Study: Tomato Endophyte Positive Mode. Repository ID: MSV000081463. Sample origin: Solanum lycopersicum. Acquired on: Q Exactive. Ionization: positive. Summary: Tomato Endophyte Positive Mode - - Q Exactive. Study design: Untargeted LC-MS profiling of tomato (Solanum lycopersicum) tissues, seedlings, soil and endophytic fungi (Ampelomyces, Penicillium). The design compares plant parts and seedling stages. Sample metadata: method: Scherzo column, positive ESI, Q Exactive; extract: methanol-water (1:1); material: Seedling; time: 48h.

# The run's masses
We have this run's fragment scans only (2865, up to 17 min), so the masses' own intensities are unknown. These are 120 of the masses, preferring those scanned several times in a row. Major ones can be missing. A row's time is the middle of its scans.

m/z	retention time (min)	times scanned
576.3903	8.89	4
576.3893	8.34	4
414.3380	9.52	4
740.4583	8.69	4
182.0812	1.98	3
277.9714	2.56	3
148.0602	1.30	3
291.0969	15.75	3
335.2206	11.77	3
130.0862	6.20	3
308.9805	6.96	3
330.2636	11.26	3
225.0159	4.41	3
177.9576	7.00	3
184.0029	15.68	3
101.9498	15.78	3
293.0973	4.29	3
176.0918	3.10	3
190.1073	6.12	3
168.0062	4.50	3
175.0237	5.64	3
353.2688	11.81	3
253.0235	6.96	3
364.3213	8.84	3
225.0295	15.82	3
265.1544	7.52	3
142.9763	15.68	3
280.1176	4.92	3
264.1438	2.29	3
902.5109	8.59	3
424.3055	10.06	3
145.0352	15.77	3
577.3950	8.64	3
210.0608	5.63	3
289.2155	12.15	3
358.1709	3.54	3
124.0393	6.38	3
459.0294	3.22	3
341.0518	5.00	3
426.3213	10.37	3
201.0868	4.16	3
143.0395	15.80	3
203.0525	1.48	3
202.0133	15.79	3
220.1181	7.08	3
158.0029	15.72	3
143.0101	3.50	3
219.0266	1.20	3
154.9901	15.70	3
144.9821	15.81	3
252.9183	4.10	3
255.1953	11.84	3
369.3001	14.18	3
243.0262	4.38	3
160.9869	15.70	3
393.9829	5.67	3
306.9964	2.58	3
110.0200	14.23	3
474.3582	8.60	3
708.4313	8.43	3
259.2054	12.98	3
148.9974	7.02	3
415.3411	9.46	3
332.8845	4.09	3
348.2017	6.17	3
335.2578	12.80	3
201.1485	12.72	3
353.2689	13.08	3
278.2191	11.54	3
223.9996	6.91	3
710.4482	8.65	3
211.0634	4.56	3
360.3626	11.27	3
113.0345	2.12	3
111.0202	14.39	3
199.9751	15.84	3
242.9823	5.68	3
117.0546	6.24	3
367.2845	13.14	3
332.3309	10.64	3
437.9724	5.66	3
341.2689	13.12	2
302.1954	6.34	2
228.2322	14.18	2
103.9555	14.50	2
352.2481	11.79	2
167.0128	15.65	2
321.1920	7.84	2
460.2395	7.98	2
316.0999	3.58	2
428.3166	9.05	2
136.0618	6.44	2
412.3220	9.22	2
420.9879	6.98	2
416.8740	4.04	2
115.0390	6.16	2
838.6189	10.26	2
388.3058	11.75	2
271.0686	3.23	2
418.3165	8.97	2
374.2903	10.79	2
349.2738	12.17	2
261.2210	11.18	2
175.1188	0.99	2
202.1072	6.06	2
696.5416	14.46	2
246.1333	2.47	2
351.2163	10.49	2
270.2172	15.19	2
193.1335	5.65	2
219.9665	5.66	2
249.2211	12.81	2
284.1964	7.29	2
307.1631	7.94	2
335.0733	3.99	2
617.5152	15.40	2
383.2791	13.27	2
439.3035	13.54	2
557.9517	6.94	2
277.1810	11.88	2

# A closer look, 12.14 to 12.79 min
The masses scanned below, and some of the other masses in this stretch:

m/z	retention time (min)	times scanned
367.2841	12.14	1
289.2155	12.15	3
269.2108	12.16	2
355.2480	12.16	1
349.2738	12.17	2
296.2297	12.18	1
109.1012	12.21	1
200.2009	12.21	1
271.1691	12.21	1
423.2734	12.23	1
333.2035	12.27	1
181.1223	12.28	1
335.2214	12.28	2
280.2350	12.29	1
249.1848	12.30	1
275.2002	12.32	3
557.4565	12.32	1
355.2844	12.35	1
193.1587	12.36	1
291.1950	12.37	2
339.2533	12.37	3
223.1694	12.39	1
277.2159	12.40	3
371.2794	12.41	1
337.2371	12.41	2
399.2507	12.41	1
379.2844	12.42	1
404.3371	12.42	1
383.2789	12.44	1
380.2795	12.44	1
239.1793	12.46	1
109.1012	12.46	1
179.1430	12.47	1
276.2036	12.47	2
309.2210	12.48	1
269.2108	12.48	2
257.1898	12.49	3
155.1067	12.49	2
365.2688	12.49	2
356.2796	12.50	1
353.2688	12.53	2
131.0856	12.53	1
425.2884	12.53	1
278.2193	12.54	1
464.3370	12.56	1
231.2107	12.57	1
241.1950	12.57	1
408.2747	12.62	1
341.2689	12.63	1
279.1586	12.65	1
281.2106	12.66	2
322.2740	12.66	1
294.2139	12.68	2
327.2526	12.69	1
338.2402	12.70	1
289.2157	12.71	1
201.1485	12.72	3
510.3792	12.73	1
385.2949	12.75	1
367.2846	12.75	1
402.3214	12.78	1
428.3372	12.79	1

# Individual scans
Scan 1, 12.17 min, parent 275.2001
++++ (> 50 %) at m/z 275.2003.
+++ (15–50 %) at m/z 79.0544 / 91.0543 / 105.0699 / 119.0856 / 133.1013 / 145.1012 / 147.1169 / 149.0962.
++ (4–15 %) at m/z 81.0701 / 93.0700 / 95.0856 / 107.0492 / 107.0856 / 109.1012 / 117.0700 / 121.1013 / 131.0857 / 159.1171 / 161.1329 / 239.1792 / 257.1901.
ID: Ion formula C18H27O2+; adduct and structure open. (p = 1.00). Likely class: Fatty Acyls.
Peak formulas, by exact mass: 275.2003 C18H27O2+ (precursor); 257.1901 C18H25O+ (H2O lost); 239.1792 C18H23+ (2 H2O lost); 161.1329 C12H17+; 159.1171 C12H15+; 149.0962 C10H13O+; 147.1169 C11H15+; 145.1012 C11H13+; 133.1013 C10H13+; 131.0857 C10H11+; 121.1013 C9H13+; 119.0856 C9H11+; 117.0700 C9H9+; 109.1012 C8H13+; 107.0856 C8H11+; 107.0492 C7H7O+; 105.0699 C8H9+; 95.0856 C7H11+; 93.0700 C7H9+; 91.0543 C7H7+; 81.0701 C6H9+; 79.0544 C6H7+

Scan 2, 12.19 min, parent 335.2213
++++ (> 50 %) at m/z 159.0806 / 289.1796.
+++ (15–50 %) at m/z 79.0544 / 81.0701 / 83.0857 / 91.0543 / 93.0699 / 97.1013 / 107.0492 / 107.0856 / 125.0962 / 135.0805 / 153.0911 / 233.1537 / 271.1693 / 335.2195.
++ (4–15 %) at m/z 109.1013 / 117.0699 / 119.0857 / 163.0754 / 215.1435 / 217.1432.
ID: Tentatively the lipid FA 18:5;O2 ethyl ester (C20H30O4, [M+H]+). (p = 0.75).
Peak formulas, by exact mass: 335.2195 C20H31O4+ (precursor); 289.1796 C18H25O3+ (C2H6O lost); 271.1693 C18H23O2+; 233.1537 C15H21O2+; 217.1432 C11H21O4+; 215.1435 C15H19O+; 163.0754 C10H11O2+; 159.0806 C11H11O+; 153.0911 C9H13O2+; 135.0805 C9H11O+; 125.0962 C8H13O+; 119.0857 C9H11+; 117.0699 C9H9+; 109.1013 C8H13+; 107.0856 C8H11+; 107.0492 C7H7O+; 97.1013 C7H13+; 93.0699 C7H9+; 91.0543 C7H7+; 83.0857 C6H11+; 81.0701 C6H9+; 79.0544 C6H7+

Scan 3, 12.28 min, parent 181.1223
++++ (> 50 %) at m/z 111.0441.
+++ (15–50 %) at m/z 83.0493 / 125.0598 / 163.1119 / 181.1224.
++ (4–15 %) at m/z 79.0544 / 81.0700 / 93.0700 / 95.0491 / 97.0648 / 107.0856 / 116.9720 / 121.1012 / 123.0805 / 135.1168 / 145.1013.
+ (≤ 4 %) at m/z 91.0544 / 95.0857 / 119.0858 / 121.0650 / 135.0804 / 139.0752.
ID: Ion formula C11H17O2+; adduct and structure open. (p = 1.00).
Peak formulas, by exact mass: 181.1224 C11H17O2+ (precursor); 163.1119 C11H15O+ (H2O lost); 145.1013 C11H13+ (2 H2O lost); 135.1168 C10H15+ (CH2O2 lost); 125.0598 C7H9O2+ (C4H8 lost); 123.0805 C8H11O+ (C3H6O lost); 121.1012 C9H13+ (C2H4O2 lost); 111.0441 C6H7O2+ (C5H10 lost); 107.0856 C8H11+ (C3H6O2 lost); 97.0648 C6H9O+ (C5H8O lost); 95.0491 C6H7O+ (C5H10O lost); 93.0700 C7H9+ (C4H8O2 lost); 83.0493 C5H7O+ (C6H10O lost); 81.0700 C6H9+; 79.0544 C6H7+

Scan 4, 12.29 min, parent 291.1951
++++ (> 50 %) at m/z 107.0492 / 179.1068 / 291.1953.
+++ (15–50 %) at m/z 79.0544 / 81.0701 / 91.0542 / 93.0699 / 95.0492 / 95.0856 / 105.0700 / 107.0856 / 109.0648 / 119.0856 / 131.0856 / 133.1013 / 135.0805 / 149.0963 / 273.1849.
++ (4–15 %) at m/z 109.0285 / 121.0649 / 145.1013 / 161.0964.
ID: Level 3: related to the [M+H-H2O]+ ion of FA 18:4+1O, CCC=CCC1C(=O)C=CC1CCCCCCCC(=O)O, with +O (+15.9949 Da). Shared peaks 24, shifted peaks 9. Ion formula C18H27O3+. The scaffold is a hypothesis.
Peak formulas, by exact mass: 291.1953 C18H27O3+ (precursor); 273.1849 C18H25O2+ (H2O lost); 179.1068 C11H15O2+; 161.0964 C11H13O+; 149.0963 C10H13O+; 145.1013 C11H13+; 135.0805 C9H11O+; 133.1013 C10H13+; 131.0856 C10H11+; 121.0649 C8H9O+; 119.0856 C9H11+; 109.0648 C7H9O+; 107.0856 C8H11+; 107.0492 C7H7O+; 105.0700 C8H9+; 95.0856 C7H11+; 95.0492 C6H7O+; 93.0699 C7H9+; 91.0542 C7H7+; 81.0701 C6H9+; 79.0544 C6H7+

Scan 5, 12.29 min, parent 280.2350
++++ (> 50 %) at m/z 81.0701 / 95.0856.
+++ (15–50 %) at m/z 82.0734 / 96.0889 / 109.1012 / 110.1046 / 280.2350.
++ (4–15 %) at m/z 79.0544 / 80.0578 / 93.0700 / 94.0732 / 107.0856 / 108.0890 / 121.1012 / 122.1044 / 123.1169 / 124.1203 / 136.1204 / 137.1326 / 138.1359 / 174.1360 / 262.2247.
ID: Tentatively the lipid FA 18:2;O (C18H32O3, [M+H-H2O]+). The selected precursor is its M+1 isotope peak. (p = 0.52)

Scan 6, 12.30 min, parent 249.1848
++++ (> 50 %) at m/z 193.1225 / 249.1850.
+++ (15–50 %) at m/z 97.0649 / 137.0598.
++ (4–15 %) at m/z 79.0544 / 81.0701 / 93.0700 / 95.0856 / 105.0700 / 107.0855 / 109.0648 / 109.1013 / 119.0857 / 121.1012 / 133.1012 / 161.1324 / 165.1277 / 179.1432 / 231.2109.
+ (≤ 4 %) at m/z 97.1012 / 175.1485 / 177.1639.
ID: Ion C16H25O2+, likely [M+H]+ of C16H24O2; structure open. (p = 0.90).
Peak formulas, by exact mass: 249.1850 C16H25O2+ (precursor); 193.1225 C12H17O2+ (C4H8 lost); 179.1432 C12H19O+ (C4H6O lost); 177.1639 C13H21+ (C3H4O2 lost); 175.1485 C13H19+ (C3H6O2 lost); 165.1277 C11H17O+ (C5H8O lost); 161.1324 C12H17+ (C4H8O2 lost); 137.0598 C8H9O2+; 133.1012 C10H13+; 121.1012 C9H13+; 119.0857 C9H11+; 109.1013 C8H13+; 109.0648 C7H9O+; 107.0855 C8H11+; 105.0700 C8H9+; 97.1012 C7H13+; 97.0649 C6H9O+; 95.0856 C7H11+; 93.0700 C7H9+; 81.0701 C6H9+; 79.0544 C6H7+

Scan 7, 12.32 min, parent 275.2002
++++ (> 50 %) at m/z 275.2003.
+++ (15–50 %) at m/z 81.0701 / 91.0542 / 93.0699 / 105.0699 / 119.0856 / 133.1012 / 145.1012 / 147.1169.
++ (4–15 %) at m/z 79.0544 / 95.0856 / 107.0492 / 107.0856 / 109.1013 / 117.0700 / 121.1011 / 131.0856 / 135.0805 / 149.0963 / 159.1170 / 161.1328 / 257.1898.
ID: Ion formula C18H27O2+; adduct and structure open. (p = 1.00). Likely class: Fatty Acyls.
Peak formulas, by exact mass: 275.2003 C18H27O2+ (precursor); 257.1898 C18H25O+ (H2O lost); 161.1328 C12H17+; 159.1170 C12H15+; 149.0963 C10H13O+; 147.1169 C11H15+; 145.1012 C11H13+; 135.0805 C9H11O+; 133.1012 C10H13+; 131.0856 C10H11+; 121.1011 C9H13+; 119.0856 C9H11+; 117.0700 C9H9+; 109.1013 C8H13+; 107.0856 C8H11+; 107.0492 C7H7O+; 105.0699 C8H9+; 95.0856 C7H11+; 93.0699 C7H9+; 91.0542 C7H7+; 81.0701 C6H9+; 79.0544 C6H7+

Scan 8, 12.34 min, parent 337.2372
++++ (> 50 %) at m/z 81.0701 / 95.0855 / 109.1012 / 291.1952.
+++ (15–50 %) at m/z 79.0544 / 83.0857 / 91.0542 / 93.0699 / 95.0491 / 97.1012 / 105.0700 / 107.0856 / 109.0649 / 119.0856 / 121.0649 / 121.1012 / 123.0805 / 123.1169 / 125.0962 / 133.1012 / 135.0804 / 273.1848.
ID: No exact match. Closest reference: FA 18:3;O2 ([M+H-H2O]+ 293.2111), shifted by +44.0262 (+C2H4O). 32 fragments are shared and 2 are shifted. Ion formula C20H33O4+. The formula is firmer than the structure.
Peak formulas, by exact mass: 135.0804 C9H11O+; 133.1012 C10H13+; 125.0962 C8H13O+; 123.1169 C9H15+; 123.0805 C8H11O+; 121.1012 C9H13+; 121.0649 C8H9O+; 119.0856 C9H11+; 109.1012 C8H13+; 109.0649 C7H9O+; 107.0856 C8H11+; 105.0700 C8H9+; 97.1012 C7H13+; 95.0855 C7H11+; 95.0491 C6H7O+; 93.0699 C7H9+; 91.0542 C7H7+; 83.0857 C6H11+; 81.0701 C6H9+; 79.0544 C6H7+

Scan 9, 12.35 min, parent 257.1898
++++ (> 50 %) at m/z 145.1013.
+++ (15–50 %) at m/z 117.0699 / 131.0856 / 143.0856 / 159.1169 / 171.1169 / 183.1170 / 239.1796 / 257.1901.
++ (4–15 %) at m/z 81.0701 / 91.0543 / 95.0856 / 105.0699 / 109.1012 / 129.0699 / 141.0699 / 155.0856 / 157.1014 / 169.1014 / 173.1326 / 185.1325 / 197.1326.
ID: Ion formula C18H25O+; adduct and structure open. (p = 1.00).
Peak formulas, by exact mass: 257.1901 C18H25O+ (precursor); 239.1796 C18H23+ (H2O lost); 197.1326 C15H17+ (C3H8O lost); 185.1325 C14H17+ (C4H8O lost); 183.1170 C14H15+ (C4H10O lost); 173.1326 C13H17+ (C5H8O lost); 171.1169 C13H15+ (C5H10O lost); 169.1014 C13H13+ (C5H12O lost); 159.1169 C12H15+ (C6H10O lost); 157.1014 C12H13+; 155.0856 C12H11+; 145.1013 C11H13+; 143.0856 C11H11+; 141.0699 C11H9+; 131.0856 C10H11+; 129.0699 C10H9+; 117.0699 C9H9+; 109.1012 C8H13+; 105.0699 C8H9+; 95.0856 C7H11+; 91.0543 C7H7+; 81.0701 C6H9+

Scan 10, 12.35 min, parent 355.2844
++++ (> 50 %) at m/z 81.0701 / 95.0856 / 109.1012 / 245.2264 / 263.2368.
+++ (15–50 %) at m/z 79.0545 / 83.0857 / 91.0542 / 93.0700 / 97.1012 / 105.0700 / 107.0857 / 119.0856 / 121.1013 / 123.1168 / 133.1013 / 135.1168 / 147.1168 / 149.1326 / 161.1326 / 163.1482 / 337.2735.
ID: Ion C21H39O4+, likely [M+H]+ of C21H38O4; structure open. (p = 0.95).
Peak formulas, by exact mass: 337.2735 C21H37O3+ (H2O lost); 263.2368 C18H31O+ (C3H8O3 lost); 245.2264 C18H29+; 163.1482 C12H19+; 161.1326 C12H17+; 149.1326 C11H17+; 147.1168 C11H15+; 135.1168 C10H15+; 133.1013 C10H13+; 123.1168 C9H15+; 121.1013 C9H13+; 119.0856 C9H11+; 109.1012 C8H13+; 107.0857 C8H11+; 105.0700 C8H9+; 97.1012 C7H13+; 95.0856 C7H11+; 93.0700 C7H9+; 91.0542 C7H7+; 83.0857 C6H11+; 81.0701 C6H9+; 79.0545 C6H7+

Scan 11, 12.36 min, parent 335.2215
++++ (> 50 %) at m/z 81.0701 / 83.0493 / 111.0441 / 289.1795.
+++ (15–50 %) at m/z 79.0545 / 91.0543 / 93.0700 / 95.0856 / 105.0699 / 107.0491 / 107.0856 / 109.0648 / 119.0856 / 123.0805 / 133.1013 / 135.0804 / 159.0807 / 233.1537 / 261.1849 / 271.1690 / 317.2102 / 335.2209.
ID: Ion formula C20H31O4+; adduct and structure open. (p = 1.00).
Peak formulas, by exact mass: 335.2209 C20H31O4+ (precursor); 317.2102 C20H29O3+ (H2O lost); 289.1795 C18H25O3+ (C2H6O lost); 271.1690 C18H23O2+; 261.1849 C17H25O2+ (C3H6O2 lost); 233.1537 C15H21O2+; 159.0807 C11H11O+; 135.0804 C9H11O+; 133.1013 C10H13+; 123.0805 C8H11O+; 119.0856 C9H11+; 111.0441 C6H7O2+; 109.0648 C7H9O+; 107.0856 C8H11+; 107.0491 C7H7O+; 105.0699 C8H9+; 95.0856 C7H11+; 93.0700 C7H9+; 91.0543 C7H7+; 83.0493 C5H7O+; 81.0701 C6H9+; 79.0545 C6H7+

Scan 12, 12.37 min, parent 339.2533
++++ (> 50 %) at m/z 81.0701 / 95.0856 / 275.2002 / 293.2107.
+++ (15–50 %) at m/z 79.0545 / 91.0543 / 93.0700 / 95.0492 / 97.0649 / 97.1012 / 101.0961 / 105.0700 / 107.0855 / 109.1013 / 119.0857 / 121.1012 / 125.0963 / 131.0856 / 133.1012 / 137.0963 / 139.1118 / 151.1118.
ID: Tentatively the lipid FA 18:3;O2 ethyl ester (C20H34O4, [M+H]+). (p = 0.51).
Peak formulas, by exact mass: 293.2107 C18H29O3+ (C2H6O lost); 275.2002 C18H27O2+; 151.1118 C10H15O+; 139.1118 C9H15O+; 137.0963 C9H13O+; 133.1012 C10H13+; 131.0856 C10H11+; 125.0963 C8H13O+; 121.1012 C9H13+; 119.0857 C9H11+; 109.1013 C8H13+; 107.0855 C8H11+; 105.0700 C8H9+; 101.0961 C6H13O+; 97.1012 C7H13+; 97.0649 C6H9O+; 95.0856 C7H11+; 95.0492 C6H7O+; 93.0700 C7H9+; 91.0543 C7H7+; 81.0701 C6H9+; 79.0545 C6H7+

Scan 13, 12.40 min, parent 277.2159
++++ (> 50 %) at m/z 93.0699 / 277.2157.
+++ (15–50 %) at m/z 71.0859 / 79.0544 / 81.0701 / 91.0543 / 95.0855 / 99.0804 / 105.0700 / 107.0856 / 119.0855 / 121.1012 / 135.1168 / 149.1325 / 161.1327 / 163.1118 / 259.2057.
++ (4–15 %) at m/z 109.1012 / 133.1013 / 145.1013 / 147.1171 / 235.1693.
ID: Ion formula C18H29O2+; adduct and structure open. Possibly formed in the source. (p = 1.00).
Peak formulas, by exact mass: 277.2157 C18H29O2+ (precursor); 259.2057 C18H27O+ (H2O lost); 235.1693 C15H23O2+ (C3H6 lost); 163.1118 C11H15O+; 161.1327 C12H17+; 149.1325 C11H17+; 147.1171 C11H15+; 145.1013 C11H13+; 135.1168 C10H15+; 133.1013 C10H13+; 121.1012 C9H13+; 119.0855 C9H11+; 109.1012 C8H13+; 107.0856 C8H11+; 105.0700 C8H9+; 99.0804 C6H11O+; 95.0855 C7H11+; 93.0699 C7H9+; 91.0543 C7H7+; 81.0701 C6H9+; 79.0544 C6H7+; 71.0859 C5H11+

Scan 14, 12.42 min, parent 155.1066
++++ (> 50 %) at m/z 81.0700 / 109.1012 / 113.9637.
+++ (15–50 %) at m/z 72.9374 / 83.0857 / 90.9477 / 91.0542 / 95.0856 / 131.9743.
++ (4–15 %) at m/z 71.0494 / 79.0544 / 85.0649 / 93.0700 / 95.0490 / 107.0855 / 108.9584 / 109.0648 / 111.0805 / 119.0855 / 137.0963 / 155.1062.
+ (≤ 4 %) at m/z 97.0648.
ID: Ion C9H15O2+, likely [M+H]+ of C9H14O2; structure open. (p = 0.92).
Peak formulas, by exact mass: 155.1062 C9H15O2+ (precursor); 137.0963 C9H13O+ (H2O lost); 119.0855 C9H11+ (2 H2O lost); 111.0805 C7H11O+ (C2H4O lost); 109.1012 C8H13+ (CH2O2 lost); 109.0648 C7H9O+ (C2H6O lost); 107.0855 C8H11+ (CH4O2 lost); 95.0856 C7H11+ (C2H4O2 lost); 95.0490 C6H7O+ (C3H8O lost); 93.0700 C7H9+ (C2H6O2 lost); 91.0542 C7H7+; 85.0649 C5H9O+ (C4H6O lost); 83.0857 C6H11+ (C3H4O2 lost); 81.0700 C6H9+ (C3H6O2 lost); 79.0544 C6H7+ (C3H8O2 lost); 71.0494 C4H7O+ (C5H8O lost)
Chance of each structure for C9H14O2 [M+H]+: 6% 3-ethyl-2-ethylidenepentanedial, CC=C(C=O)C(CC)CC=O; 3% 5,5-dimethyl-3-methylideneoxepan-2-one, C=C1CC(C)(C)CCOC1=O; 3% 3-methylidene-4-propan-2-yloxan-2-one, C=C1C(=O)OCCC1C(C)C; 88% none of these

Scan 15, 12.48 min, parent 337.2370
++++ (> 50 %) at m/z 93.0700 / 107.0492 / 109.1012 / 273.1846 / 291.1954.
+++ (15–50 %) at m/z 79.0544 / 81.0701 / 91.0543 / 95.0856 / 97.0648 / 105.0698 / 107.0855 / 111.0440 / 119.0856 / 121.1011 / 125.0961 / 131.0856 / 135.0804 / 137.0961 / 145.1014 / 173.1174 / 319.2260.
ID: Tentatively the lipid FA 18:4;O2 ethyl ester (C20H32O4, [M+H]+). (p = 0.65).
Peak formulas, by exact mass: 319.2260 C20H31O3+ (H2O lost); 291.1954 C18H27O3+ (C2H6O lost); 273.1846 C18H25O2+; 173.1174 C9H17O3+; 145.1014 C11H13+; 137.0961 C9H13O+; 135.0804 C9H11O+; 131.0856 C10H11+; 125.0961 C8H13O+; 121.1011 C9H13+; 119.0856 C9H11+; 111.0440 C6H7O2+; 109.1012 C8H13+; 107.0855 C8H11+; 107.0492 C7H7O+; 105.0698 C8H9+; 97.0648 C6H9O+; 95.0856 C7H11+; 93.0700 C7H9+; 91.0543 C7H7+; 81.0701 C6H9+; 79.0544 C6H7+

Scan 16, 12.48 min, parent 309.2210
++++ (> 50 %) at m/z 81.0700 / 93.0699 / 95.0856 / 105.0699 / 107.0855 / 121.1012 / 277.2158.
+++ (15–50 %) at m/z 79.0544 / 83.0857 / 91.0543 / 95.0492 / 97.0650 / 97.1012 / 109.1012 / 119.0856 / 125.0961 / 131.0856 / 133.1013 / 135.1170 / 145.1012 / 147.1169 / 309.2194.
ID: Ion formula C22H29O+; adduct and structure open. This scan alone may not settle the call. (p = 0.95).
Peak formulas, by exact mass: 309.2194 C22H29O+ (precursor); 147.1169 C11H15+; 145.1012 C11H13+; 135.1170 C10H15+; 133.1013 C10H13+; 131.0856 C10H11+; 125.0961 C8H13O+; 121.1012 C9H13+; 119.0856 C9H11+; 109.1012 C8H13+; 107.0855 C8H11+; 105.0699 C8H9+; 97.1012 C7H13+; 97.0650 C6H9O+; 95.0856 C7H11+; 95.0492 C6H7O+; 93.0699 C7H9+; 91.0543 C7H7+; 83.0857 C6H11+; 81.0700 C6H9+; 79.0544 C6H7+
Chance of each structure: 15% CC(C=CC=C(C)C=CC1C(C)=CC(O)CC1(C)C)=CC=CC=O as [M+H-H2O]+; 9% CC(C=CC=C(C)C=CC=CC1=C(C)C=CCC1(C)C)=CC=O as [M+H]+; 3% 2,6,11,15-tetramethyloctadeca-2,4,6,8,10,12,14,16-octaenal, CC=CC(C)=CC=CC(C)=CC=CC=C(C)C=CC=C(C)C=O as [M+H]+; 73% none of these

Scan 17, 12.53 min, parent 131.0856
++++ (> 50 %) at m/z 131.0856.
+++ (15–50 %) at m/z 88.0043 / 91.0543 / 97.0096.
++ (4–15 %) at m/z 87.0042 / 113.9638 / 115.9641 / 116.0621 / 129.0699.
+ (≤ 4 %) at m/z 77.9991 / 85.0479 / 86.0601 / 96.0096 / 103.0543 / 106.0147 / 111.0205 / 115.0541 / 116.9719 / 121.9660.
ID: Best ion formula, uncertain: C10H11+.

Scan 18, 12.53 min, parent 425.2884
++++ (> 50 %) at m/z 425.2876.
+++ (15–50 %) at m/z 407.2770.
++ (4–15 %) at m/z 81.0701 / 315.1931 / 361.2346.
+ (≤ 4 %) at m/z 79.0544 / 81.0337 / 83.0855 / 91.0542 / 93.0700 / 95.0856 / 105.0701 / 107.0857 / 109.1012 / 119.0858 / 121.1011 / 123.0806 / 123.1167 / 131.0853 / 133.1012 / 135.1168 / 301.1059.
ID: Best ion formula, uncertain: C22H42NaO6+. (p = 0.58).
Peak formulas, by exact mass: 425.2876 C22H42NaO6+ (precursor); 407.2770 C22H40NaO5+ (H2O lost); 135.1168 C10H15+; 133.1012 C10H13+; 131.0853 C10H11+; 123.1167 C9H15+; 123.0806 C8H11O+; 121.1011 C9H13+; 119.0858 C9H11+; 109.1012 C8H13+; 107.0857 C8H11+; 105.0701 C8H9+; 95.0856 C7H11+; 93.0700 C7H9+; 91.0542 C7H7+; 83.0855 C6H11+; 81.0701 C6H9+; 81.0337 C5H5O+; 79.0544 C6H7+

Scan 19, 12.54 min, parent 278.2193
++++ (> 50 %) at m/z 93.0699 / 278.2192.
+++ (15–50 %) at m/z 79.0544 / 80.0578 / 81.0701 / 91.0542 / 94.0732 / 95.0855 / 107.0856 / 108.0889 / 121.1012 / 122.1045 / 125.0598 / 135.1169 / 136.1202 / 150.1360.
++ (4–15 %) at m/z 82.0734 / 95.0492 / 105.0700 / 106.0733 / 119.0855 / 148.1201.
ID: Ion formula C18H29O2+; adduct and structure open. The selected precursor is its M+1 isotope peak. (p = 0.98)

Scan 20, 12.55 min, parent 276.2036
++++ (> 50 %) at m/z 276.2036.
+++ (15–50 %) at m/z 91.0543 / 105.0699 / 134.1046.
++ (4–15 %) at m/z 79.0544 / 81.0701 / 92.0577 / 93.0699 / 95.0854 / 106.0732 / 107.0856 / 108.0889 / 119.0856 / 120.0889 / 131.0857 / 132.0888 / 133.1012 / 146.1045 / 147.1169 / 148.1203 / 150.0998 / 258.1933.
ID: Best ion formula, uncertain: C18H27O2+. The selected precursor is its M+1 isotope peak. (p = 0.75)

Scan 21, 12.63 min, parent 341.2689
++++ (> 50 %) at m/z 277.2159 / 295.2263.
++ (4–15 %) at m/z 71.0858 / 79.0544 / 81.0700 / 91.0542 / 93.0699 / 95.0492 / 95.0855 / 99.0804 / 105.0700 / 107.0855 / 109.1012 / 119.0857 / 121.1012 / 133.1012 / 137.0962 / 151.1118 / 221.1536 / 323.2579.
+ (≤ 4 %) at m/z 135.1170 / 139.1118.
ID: Tentatively the lipid FA 18:2;O2 ethyl ester (C20H36O4, [M+H]+). (p = 0.50).
Peak formulas, by exact mass: 323.2579 C20H35O3+ (H2O lost); 295.2263 C18H31O3+ (C2H6O lost); 277.2159 C18H29O2+; 151.1118 C10H15O+; 137.0962 C9H13O+; 133.1012 C10H13+; 121.1012 C9H13+; 119.0857 C9H11+; 109.1012 C8H13+; 107.0855 C8H11+; 105.0700 C8H9+; 99.0804 C6H11O+; 95.0855 C7H11+; 95.0492 C6H7O+; 93.0699 C7H9+; 91.0542 C7H7+; 81.0700 C6H9+; 79.0544 C6H7+; 71.0858 C5H11+

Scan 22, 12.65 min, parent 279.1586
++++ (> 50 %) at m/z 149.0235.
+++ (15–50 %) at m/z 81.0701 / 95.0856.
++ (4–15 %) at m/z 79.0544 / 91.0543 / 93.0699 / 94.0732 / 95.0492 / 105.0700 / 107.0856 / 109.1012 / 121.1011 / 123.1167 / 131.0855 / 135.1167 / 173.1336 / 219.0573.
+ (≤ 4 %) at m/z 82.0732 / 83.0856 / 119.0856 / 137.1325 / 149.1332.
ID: [M+H]+ of C16H22O4; a weak lead is Dibutyl phthalate, CCCCOC(=O)c1ccccc1C(=O)OCCCC or something close to it. (p = 0.63). Likely class: Benzene and substituted derivatives.
Peak formulas, by exact mass: 149.0235 C8H5O3+; 135.1167 C10H15+; 131.0855 C10H11+; 123.1167 C9H15+; 121.1011 C9H13+; 109.1012 C8H13+; 107.0856 C8H11+; 105.0700 C8H9+; 95.0856 C7H11+; 95.0492 C6H7O+; 93.0699 C7H9+; 91.0543 C7H7+; 81.0701 C6H9+; 79.0544 C6H7+

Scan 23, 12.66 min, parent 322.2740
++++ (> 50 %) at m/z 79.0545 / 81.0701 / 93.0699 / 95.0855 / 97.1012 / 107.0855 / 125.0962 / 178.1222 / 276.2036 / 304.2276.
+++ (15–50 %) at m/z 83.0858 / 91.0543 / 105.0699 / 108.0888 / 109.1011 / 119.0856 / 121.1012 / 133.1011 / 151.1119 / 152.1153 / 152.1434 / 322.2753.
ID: Ion formula C20H36NO2+; adduct and structure open. (p = 0.99).
Peak formulas, by exact mass: 322.2753 C20H36NO2+ (precursor); 178.1222 C11H16NO+; 152.1434 C10H18N+; 151.1119 C10H15O+; 133.1011 C10H13+; 125.0962 C8H13O+; 121.1012 C9H13+; 119.0856 C9H11+; 109.1011 C8H13+; 107.0855 C8H11+; 105.0699 C8H9+; 97.1012 C7H13+; 95.0855 C7H11+; 93.0699 C7H9+; 91.0543 C7H7+; 83.0858 C6H11+; 81.0701 C6H9+; 79.0545 C6H7+

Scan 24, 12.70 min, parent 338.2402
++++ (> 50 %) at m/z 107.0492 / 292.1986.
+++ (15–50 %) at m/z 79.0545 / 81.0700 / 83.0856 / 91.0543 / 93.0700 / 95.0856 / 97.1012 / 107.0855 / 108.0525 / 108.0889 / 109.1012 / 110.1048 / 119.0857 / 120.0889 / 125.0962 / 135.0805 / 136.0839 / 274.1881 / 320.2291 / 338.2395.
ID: Ion C20H33O4+, likely [M+H]+ of C20H32O4; structure open. The selected precursor is its M+1 isotope peak. (p = 0.72)

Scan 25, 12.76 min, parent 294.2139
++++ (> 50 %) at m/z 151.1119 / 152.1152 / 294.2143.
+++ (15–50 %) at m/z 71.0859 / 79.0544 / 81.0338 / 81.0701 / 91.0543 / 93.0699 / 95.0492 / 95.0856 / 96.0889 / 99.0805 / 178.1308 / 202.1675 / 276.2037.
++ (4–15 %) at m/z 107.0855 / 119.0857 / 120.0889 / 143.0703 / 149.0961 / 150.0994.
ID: Ion formula C18H29O3+; adduct and structure open. The selected precursor is its M+1 isotope peak. (p = 0.98)

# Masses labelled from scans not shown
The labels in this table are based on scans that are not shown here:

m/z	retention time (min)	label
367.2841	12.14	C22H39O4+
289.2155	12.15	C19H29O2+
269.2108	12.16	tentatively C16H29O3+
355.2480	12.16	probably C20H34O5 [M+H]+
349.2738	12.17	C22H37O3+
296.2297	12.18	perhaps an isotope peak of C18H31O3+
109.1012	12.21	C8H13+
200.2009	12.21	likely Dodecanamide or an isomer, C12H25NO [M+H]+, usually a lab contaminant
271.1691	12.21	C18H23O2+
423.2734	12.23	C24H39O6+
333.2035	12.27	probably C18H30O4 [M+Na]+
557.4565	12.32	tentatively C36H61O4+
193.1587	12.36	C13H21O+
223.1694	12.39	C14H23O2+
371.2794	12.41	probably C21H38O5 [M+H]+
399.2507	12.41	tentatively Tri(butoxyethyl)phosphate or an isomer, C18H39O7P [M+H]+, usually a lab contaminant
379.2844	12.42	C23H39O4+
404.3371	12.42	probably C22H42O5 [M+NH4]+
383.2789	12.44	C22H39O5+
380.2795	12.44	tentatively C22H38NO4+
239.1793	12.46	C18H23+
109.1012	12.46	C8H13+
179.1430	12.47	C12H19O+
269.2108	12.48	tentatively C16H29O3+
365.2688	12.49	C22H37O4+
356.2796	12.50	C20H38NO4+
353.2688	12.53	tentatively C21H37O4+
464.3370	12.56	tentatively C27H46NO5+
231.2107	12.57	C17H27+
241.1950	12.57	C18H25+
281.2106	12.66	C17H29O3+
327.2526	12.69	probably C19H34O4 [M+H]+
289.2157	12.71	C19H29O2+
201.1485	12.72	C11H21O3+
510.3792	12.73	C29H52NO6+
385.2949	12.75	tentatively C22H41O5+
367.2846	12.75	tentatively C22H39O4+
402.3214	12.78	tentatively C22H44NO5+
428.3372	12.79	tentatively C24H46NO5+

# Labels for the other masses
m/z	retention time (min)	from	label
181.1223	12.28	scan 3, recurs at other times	C11H17O2+ (perhaps background, or a peak's tail)
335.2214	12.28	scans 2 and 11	tentatively FA 18:5;O2 ethyl ester, C20H30O4 [M+H]+
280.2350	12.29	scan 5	perhaps an isotope peak of C18H31O2+
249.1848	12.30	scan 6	probably C16H24O2 [M+H]+
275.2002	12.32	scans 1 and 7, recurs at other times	C18H27O2+ (perhaps background, or a peak's tail)
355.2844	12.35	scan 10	probably C21H38O4 [M+H]+
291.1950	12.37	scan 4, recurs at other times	C18H27O3+ (perhaps background, or a peak's tail)
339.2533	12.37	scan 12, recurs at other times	tentatively FA 18:3;O2 ethyl ester, C20H34O4 [M+H]+ (perhaps background, or a peak's tail)
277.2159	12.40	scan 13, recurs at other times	C18H29O2+ (perhaps background, or a peak's tail)
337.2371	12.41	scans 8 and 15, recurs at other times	tentatively FA 18:4;O2 ethyl ester, C20H32O4 [M+H]+ (perhaps background, or a peak's tail)
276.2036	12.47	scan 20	perhaps an isotope peak of C18H27O2+
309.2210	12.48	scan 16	probably C22H29O+
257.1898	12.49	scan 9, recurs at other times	C18H25O+ (perhaps background, or a peak's tail)
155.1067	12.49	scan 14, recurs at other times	probably C9H14O2 [M+H]+ (perhaps background, or a peak's tail)
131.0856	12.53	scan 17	tentatively C10H11+
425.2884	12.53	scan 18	tentatively C22H42NaO6+
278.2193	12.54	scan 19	perhaps an isotope peak of C18H29O2+
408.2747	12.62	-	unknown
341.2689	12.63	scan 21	tentatively FA 18:2;O2 ethyl ester, C20H36O4 [M+H]+
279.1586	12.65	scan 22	tentatively Dibutyl phthalate or an isomer, C16H22O4 [M+H]+, usually a lab contaminant
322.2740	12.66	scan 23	C20H36NO2+
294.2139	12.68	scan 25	perhaps an isotope peak of C18H29O3+
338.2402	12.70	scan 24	perhaps an isotope peak of C20H33O4+